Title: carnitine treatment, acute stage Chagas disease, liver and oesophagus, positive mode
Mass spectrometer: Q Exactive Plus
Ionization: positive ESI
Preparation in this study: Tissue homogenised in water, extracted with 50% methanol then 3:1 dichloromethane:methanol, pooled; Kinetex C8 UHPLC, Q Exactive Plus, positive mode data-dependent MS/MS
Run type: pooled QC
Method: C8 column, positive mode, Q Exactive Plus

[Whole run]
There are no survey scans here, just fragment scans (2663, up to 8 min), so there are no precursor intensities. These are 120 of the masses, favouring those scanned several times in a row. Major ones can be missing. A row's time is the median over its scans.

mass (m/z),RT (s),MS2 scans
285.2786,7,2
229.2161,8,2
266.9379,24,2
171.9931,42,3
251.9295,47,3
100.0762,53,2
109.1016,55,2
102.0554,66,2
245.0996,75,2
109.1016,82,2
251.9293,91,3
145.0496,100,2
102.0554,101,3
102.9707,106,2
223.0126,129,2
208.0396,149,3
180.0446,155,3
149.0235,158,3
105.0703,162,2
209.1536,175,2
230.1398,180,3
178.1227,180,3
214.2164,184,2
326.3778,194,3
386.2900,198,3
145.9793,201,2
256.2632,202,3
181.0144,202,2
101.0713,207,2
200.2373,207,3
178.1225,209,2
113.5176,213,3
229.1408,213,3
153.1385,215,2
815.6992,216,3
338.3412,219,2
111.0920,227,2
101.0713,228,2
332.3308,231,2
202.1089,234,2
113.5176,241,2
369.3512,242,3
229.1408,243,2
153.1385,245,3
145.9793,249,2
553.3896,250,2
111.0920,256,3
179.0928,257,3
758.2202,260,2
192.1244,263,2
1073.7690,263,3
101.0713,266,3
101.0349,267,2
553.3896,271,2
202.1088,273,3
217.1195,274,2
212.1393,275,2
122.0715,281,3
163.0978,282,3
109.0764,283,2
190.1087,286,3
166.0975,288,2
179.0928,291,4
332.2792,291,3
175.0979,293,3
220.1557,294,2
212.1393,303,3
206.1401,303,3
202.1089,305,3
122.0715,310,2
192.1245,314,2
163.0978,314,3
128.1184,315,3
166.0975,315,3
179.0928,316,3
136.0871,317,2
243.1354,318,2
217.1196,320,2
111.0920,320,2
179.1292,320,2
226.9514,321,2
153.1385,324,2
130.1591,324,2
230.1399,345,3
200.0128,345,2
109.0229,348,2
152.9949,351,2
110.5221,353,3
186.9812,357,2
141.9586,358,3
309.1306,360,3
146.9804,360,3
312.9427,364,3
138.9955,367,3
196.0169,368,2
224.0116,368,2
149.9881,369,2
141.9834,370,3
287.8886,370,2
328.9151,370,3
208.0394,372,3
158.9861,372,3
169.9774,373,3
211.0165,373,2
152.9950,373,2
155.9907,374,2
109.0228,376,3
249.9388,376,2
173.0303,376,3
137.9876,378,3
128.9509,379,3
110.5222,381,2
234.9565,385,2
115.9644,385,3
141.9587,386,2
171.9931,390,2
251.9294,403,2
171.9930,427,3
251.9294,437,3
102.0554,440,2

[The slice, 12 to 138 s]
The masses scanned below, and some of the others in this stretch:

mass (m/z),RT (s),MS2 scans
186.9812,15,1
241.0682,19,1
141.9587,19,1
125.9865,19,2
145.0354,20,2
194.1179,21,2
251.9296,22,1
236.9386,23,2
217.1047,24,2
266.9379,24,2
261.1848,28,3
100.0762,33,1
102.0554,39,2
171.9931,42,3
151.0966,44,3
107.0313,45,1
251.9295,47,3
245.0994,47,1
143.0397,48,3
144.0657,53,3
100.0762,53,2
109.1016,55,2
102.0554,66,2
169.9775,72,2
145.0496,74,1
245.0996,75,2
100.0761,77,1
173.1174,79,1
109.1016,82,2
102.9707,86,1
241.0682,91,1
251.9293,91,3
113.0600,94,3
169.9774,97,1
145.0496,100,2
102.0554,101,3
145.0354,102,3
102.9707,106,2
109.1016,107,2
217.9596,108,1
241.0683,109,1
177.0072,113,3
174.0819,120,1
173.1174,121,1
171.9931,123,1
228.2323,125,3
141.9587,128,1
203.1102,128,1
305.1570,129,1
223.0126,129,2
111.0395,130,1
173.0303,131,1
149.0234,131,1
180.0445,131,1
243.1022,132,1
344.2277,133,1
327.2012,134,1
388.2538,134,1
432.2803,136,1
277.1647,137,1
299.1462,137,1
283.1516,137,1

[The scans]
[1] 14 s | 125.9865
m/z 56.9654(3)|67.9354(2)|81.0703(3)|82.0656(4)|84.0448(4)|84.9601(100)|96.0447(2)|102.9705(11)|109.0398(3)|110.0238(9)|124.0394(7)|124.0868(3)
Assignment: Likely calcium adduct ion: CaC3H4NO2+.

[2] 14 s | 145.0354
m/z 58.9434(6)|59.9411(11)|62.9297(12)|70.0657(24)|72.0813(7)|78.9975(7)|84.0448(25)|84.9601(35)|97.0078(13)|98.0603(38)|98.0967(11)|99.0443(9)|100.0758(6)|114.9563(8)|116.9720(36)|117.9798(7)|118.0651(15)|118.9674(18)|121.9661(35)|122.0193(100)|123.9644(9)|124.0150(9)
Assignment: Low-mass fragments fit 99.0443 C5H7O2+, 84.0448 C4H6NO+. Commonly read as 84.0448 (glutamate or glutamine fragment), though other structures fit.

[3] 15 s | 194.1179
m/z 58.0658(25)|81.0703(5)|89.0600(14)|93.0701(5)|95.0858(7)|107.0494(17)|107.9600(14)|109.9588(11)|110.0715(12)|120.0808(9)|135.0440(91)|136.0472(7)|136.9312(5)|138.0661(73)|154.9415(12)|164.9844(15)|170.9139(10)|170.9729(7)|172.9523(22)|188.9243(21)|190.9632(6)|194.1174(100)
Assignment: The ion is C11H16NO2+. This scan alone may not settle the call.

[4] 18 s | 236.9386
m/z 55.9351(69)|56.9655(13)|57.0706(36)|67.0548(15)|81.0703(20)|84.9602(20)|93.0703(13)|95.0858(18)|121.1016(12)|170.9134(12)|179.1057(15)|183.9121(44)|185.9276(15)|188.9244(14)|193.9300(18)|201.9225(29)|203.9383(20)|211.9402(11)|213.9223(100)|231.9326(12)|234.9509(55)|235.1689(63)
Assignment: Likely inorganic or metal-containing ion. This scan alone may not settle the call.

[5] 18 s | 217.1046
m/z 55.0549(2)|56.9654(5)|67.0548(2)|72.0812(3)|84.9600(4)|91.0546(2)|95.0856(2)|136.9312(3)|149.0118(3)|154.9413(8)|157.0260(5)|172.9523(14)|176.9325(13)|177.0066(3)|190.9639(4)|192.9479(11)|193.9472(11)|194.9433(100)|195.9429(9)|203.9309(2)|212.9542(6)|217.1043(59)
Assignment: Likely inorganic or metal-containing ion.

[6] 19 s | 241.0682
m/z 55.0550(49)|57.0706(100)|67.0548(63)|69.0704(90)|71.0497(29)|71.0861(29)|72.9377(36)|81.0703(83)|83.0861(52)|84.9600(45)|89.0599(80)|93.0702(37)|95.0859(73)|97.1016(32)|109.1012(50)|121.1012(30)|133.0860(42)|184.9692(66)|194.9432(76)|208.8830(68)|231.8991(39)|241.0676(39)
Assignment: Tentative composition C9H14NaO6+.
Peak assignments: 55.0550 C4H7+; 57.0706 C4H9+; 67.0548 C5H7+; 69.0704 C5H9+; 71.0497 C4H7O+; 71.0861 C5H11+; 81.0703 C6H9+; 83.0861 C6H11+; 89.0599 C4H9O2+; 93.0702 C7H9+; 95.0859 C7H11+; 133.0860 C6H13O3+; 241.0676 C9H14NaO6+ (precursor)

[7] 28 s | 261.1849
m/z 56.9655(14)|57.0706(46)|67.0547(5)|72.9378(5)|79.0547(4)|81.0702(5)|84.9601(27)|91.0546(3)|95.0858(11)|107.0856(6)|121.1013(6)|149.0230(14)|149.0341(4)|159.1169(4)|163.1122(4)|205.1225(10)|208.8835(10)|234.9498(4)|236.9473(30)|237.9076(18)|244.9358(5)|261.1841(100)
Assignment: Tentative composition C17H25O2+.

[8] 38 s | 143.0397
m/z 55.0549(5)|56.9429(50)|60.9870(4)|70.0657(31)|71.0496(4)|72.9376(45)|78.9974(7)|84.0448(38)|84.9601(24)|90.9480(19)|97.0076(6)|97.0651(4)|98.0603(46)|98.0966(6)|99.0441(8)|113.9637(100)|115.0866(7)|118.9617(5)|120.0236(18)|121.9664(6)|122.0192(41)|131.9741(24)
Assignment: Low-mass fragments fit 98.0603 C5H8NO+, 84.0448 C4H6NO+, 70.0657 C4H8N+. Commonly read as 84.0448 (glutamate or glutamine fragment), 70.0657 (proline immonium), though other structures fit.

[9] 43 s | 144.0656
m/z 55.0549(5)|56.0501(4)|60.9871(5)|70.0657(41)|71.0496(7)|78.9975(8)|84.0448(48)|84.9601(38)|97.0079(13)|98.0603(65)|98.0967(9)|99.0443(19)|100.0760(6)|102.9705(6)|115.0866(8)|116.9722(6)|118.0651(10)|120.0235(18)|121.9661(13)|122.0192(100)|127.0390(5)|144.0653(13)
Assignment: The ion is C6H10NO3+. This scan alone may not settle the call.

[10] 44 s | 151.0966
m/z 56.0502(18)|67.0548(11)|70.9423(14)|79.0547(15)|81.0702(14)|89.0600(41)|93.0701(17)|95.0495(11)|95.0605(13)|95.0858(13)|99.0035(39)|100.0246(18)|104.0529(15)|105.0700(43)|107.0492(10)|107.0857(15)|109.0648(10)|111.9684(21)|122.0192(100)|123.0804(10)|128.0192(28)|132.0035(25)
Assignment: Tentative composition C6H15O4+. The call may need more than this one scan. Much of the strong signal is not assigned to this ion.

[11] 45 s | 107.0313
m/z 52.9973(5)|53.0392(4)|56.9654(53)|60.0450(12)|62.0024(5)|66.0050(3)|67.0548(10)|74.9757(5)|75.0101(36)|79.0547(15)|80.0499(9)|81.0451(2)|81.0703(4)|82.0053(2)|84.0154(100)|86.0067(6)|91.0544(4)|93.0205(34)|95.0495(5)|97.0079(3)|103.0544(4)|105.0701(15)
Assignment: No confident match or formula.

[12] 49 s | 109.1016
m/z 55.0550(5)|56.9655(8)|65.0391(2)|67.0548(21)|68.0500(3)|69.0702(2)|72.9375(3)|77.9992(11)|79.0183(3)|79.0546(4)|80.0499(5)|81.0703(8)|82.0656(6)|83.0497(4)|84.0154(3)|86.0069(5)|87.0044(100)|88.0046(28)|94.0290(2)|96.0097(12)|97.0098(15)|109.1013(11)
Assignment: Tentative composition C8H13+. May be an in-source fragment. Much of the strong signal is not assigned to this ion.

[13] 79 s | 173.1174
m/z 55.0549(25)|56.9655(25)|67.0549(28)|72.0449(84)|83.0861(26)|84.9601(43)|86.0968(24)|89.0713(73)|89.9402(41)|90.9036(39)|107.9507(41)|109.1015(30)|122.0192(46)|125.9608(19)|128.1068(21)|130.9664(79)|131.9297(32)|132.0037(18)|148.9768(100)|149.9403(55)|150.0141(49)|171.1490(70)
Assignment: Losses from the precursor: CH2O2 + H2O to 109.1015. Low-mass fragments fit 109.1015 C8H13+, 83.0861 C6H11+, 67.0549 C5H7+, 55.0549 C4H7+.

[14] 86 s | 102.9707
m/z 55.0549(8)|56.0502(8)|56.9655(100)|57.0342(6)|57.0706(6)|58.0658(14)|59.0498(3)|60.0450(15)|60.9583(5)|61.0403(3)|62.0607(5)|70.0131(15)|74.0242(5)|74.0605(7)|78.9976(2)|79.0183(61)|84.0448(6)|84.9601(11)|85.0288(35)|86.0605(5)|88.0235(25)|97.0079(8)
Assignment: Losses from the precursor: H2O to 84.9601, CH2O2 to 56.9655.

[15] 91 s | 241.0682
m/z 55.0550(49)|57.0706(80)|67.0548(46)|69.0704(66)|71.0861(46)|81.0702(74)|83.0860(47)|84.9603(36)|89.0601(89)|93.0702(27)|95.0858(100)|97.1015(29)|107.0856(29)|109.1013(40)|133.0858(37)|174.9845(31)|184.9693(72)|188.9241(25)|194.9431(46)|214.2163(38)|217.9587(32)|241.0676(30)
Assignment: Tentative composition C9H14NaO6+.
Peak assignments: 55.0550 C4H7+; 57.0706 C4H9+; 67.0548 C5H7+; 69.0704 C5H9+; 71.0861 C5H11+; 81.0702 C6H9+; 83.0860 C6H11+; 89.0601 C4H9O2+; 93.0702 C7H9+; 95.0858 C7H11+; 133.0858 C6H13O3+; 241.0676 C9H14NaO6+ (precursor)

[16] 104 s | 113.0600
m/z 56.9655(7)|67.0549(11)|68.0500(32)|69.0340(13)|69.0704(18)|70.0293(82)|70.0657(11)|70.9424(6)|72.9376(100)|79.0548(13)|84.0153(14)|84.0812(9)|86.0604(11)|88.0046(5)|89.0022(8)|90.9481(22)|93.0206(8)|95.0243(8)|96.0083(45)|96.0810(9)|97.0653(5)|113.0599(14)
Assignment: Losses from the precursor: CO2 to 69.0704, CH2O2 to 67.0549. Low-mass fragments fit 97.0653 C6H9O+, 79.0548 C6H7+, 70.0293 C3H4NO+, 69.0704 C5H9+, 69.0340 C4H5O+, 68.0500 C4H6N+, 67.0549 C5H7+.

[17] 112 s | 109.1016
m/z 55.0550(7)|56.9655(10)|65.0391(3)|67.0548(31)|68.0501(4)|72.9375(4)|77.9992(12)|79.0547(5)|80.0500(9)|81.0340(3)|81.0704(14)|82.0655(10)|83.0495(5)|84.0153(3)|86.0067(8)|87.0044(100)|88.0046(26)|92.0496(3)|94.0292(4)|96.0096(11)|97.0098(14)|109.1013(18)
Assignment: Tentative composition C8H13+. May be an in-source fragment. Much of the strong signal is not assigned to this ion.

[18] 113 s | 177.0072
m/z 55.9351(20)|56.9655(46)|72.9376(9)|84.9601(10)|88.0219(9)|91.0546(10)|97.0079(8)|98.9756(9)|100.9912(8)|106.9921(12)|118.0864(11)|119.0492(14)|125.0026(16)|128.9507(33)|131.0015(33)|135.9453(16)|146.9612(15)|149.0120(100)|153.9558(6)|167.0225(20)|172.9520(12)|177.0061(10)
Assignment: Likely metal adduct ion.

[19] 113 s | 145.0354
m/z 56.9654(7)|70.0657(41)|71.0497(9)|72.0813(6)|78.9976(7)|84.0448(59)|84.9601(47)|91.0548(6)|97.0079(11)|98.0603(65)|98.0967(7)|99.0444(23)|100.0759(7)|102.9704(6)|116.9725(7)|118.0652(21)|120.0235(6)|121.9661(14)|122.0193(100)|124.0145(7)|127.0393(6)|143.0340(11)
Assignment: Likely inorganic or metal-containing ion. This scan alone may not settle the call.

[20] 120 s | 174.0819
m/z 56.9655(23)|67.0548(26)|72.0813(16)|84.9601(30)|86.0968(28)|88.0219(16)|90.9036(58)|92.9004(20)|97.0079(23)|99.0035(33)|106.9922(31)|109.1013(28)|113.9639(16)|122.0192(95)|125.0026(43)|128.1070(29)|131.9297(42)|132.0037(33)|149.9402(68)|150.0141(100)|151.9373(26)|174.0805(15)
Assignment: Low-mass fragments fit 128.1070 C7H14NO+, 109.1013 C8H13+.

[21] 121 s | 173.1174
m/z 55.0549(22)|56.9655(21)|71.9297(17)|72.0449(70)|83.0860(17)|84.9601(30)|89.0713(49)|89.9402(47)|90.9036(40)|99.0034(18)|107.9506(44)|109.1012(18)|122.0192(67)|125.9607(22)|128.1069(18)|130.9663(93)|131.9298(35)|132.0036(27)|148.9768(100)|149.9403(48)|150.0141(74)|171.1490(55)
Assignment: Losses from the precursor: CH2O2 + H2O to 109.1012. Low-mass fragments fit 128.1069 C7H14NO+, 109.1012 C8H13+, 83.0860 C6H11+, 55.0549 C4H7+.

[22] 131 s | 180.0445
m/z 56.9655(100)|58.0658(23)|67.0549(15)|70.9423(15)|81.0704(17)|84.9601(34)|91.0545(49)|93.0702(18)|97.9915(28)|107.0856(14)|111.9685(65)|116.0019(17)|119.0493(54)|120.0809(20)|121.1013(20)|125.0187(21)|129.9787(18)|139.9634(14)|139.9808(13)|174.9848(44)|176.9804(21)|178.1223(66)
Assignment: Low-mass fragments fit 67.0549 C5H7+, 58.0658 C3H8N+.

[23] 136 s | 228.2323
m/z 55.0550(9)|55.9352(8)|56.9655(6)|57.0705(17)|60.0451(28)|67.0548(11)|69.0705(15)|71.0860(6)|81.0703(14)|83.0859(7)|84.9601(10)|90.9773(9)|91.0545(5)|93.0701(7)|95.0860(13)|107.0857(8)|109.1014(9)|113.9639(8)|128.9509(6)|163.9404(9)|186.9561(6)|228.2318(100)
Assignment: Likely formula C14H29NO ([M+H]+, ion C14H30NO+).
Peak assignments: 55.0550 C4H7+; 57.0705 C4H9+; 60.0451 C2H6NO+; 67.0548 C5H7+; 69.0705 C5H9+; 71.0860 C5H11+; 81.0703 C6H9+; 83.0859 C6H11+; 93.0701 C7H9+; 95.0860 C7H11+; 107.0857 C8H11+; 109.1014 C8H13+; 228.2318 C14H30NO+ (precursor)

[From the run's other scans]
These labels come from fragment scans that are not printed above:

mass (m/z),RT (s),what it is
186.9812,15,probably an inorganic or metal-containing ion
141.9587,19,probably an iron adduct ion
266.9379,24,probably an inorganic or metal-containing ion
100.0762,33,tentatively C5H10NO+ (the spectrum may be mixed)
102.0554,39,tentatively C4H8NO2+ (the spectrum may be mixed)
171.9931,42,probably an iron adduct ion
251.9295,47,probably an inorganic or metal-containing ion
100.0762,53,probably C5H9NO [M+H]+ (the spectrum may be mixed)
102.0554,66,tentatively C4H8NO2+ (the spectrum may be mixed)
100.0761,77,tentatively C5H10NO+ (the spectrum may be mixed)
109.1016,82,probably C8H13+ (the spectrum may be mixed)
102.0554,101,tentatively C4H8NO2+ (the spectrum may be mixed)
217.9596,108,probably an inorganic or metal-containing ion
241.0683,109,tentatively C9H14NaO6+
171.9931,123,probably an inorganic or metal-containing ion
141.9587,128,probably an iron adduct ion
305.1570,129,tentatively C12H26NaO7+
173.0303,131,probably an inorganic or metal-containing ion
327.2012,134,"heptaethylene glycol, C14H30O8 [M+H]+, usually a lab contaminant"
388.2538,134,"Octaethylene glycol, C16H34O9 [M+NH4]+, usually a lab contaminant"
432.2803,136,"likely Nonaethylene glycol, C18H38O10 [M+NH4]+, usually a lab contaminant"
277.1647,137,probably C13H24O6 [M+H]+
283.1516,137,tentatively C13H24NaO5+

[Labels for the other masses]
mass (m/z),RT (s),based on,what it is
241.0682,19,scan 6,tentatively C9H14NaO6+
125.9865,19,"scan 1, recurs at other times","probably a calcium adduct ion (perhaps background, or a peak's tail)"
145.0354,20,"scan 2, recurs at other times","not assigned (perhaps background, or a peak's tail)"
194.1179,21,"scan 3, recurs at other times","probably C11H16NO2+ (perhaps background, or a peak's tail)"
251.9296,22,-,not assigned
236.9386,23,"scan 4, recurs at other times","probably an inorganic or metal-containing ion (perhaps background, or a peak's tail)"
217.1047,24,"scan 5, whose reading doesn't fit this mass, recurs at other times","not assigned (perhaps background, or a peak's tail)"
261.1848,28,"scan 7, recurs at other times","tentatively C17H25O2+ (perhaps background, or a peak's tail)"
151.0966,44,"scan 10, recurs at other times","tentatively C6H15O4+ (the spectrum may be mixed) (perhaps background, or a peak's tail)"
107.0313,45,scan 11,not assigned
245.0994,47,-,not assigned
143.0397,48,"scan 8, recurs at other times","not assigned (perhaps background, or a peak's tail)"
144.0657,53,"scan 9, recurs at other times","probably C6H10NO3+ (perhaps background, or a peak's tail)"
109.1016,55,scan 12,tentatively C8H13+ (the spectrum may be mixed)
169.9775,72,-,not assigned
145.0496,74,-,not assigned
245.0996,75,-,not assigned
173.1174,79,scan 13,not assigned
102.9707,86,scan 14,not assigned
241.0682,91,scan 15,tentatively C9H14NaO6+
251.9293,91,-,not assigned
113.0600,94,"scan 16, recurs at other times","not assigned (perhaps background, or a peak's tail)"
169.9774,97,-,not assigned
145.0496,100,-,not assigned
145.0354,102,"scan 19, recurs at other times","probably an inorganic or metal-containing ion (perhaps background, or a peak's tail)"
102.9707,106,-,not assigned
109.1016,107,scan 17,tentatively C8H13+ (the spectrum may be mixed)
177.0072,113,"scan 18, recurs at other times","probably a metal adduct ion (perhaps background, or a peak's tail)"
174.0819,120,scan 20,not assigned
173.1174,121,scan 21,not assigned
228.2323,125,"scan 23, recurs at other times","probably C14H29NO [M+H]+ (perhaps background, or a peak's tail)"
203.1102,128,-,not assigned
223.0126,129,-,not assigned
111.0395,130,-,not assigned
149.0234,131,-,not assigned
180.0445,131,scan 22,not assigned
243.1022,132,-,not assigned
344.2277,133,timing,"probably [M+NH4]+ of the molecule that gives 327.2012 (heptaethylene glycol), usually a lab contaminant"
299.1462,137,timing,probably [M+Na]+ of the molecule that gives 277.1647 (C13H24O6)

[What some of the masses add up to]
- At 134 s, 2 masses probably come from one molecule, heptaethylene glycol (C14H30O8), usually a lab contaminant: 327.2012 [M+H]+ and 344.2277 [M+NH4]+.
- At 137 s, 2 masses probably come from one molecule, C13H24O6: 277.1647 [M+H]+ and 299.1462 [M+Na]+.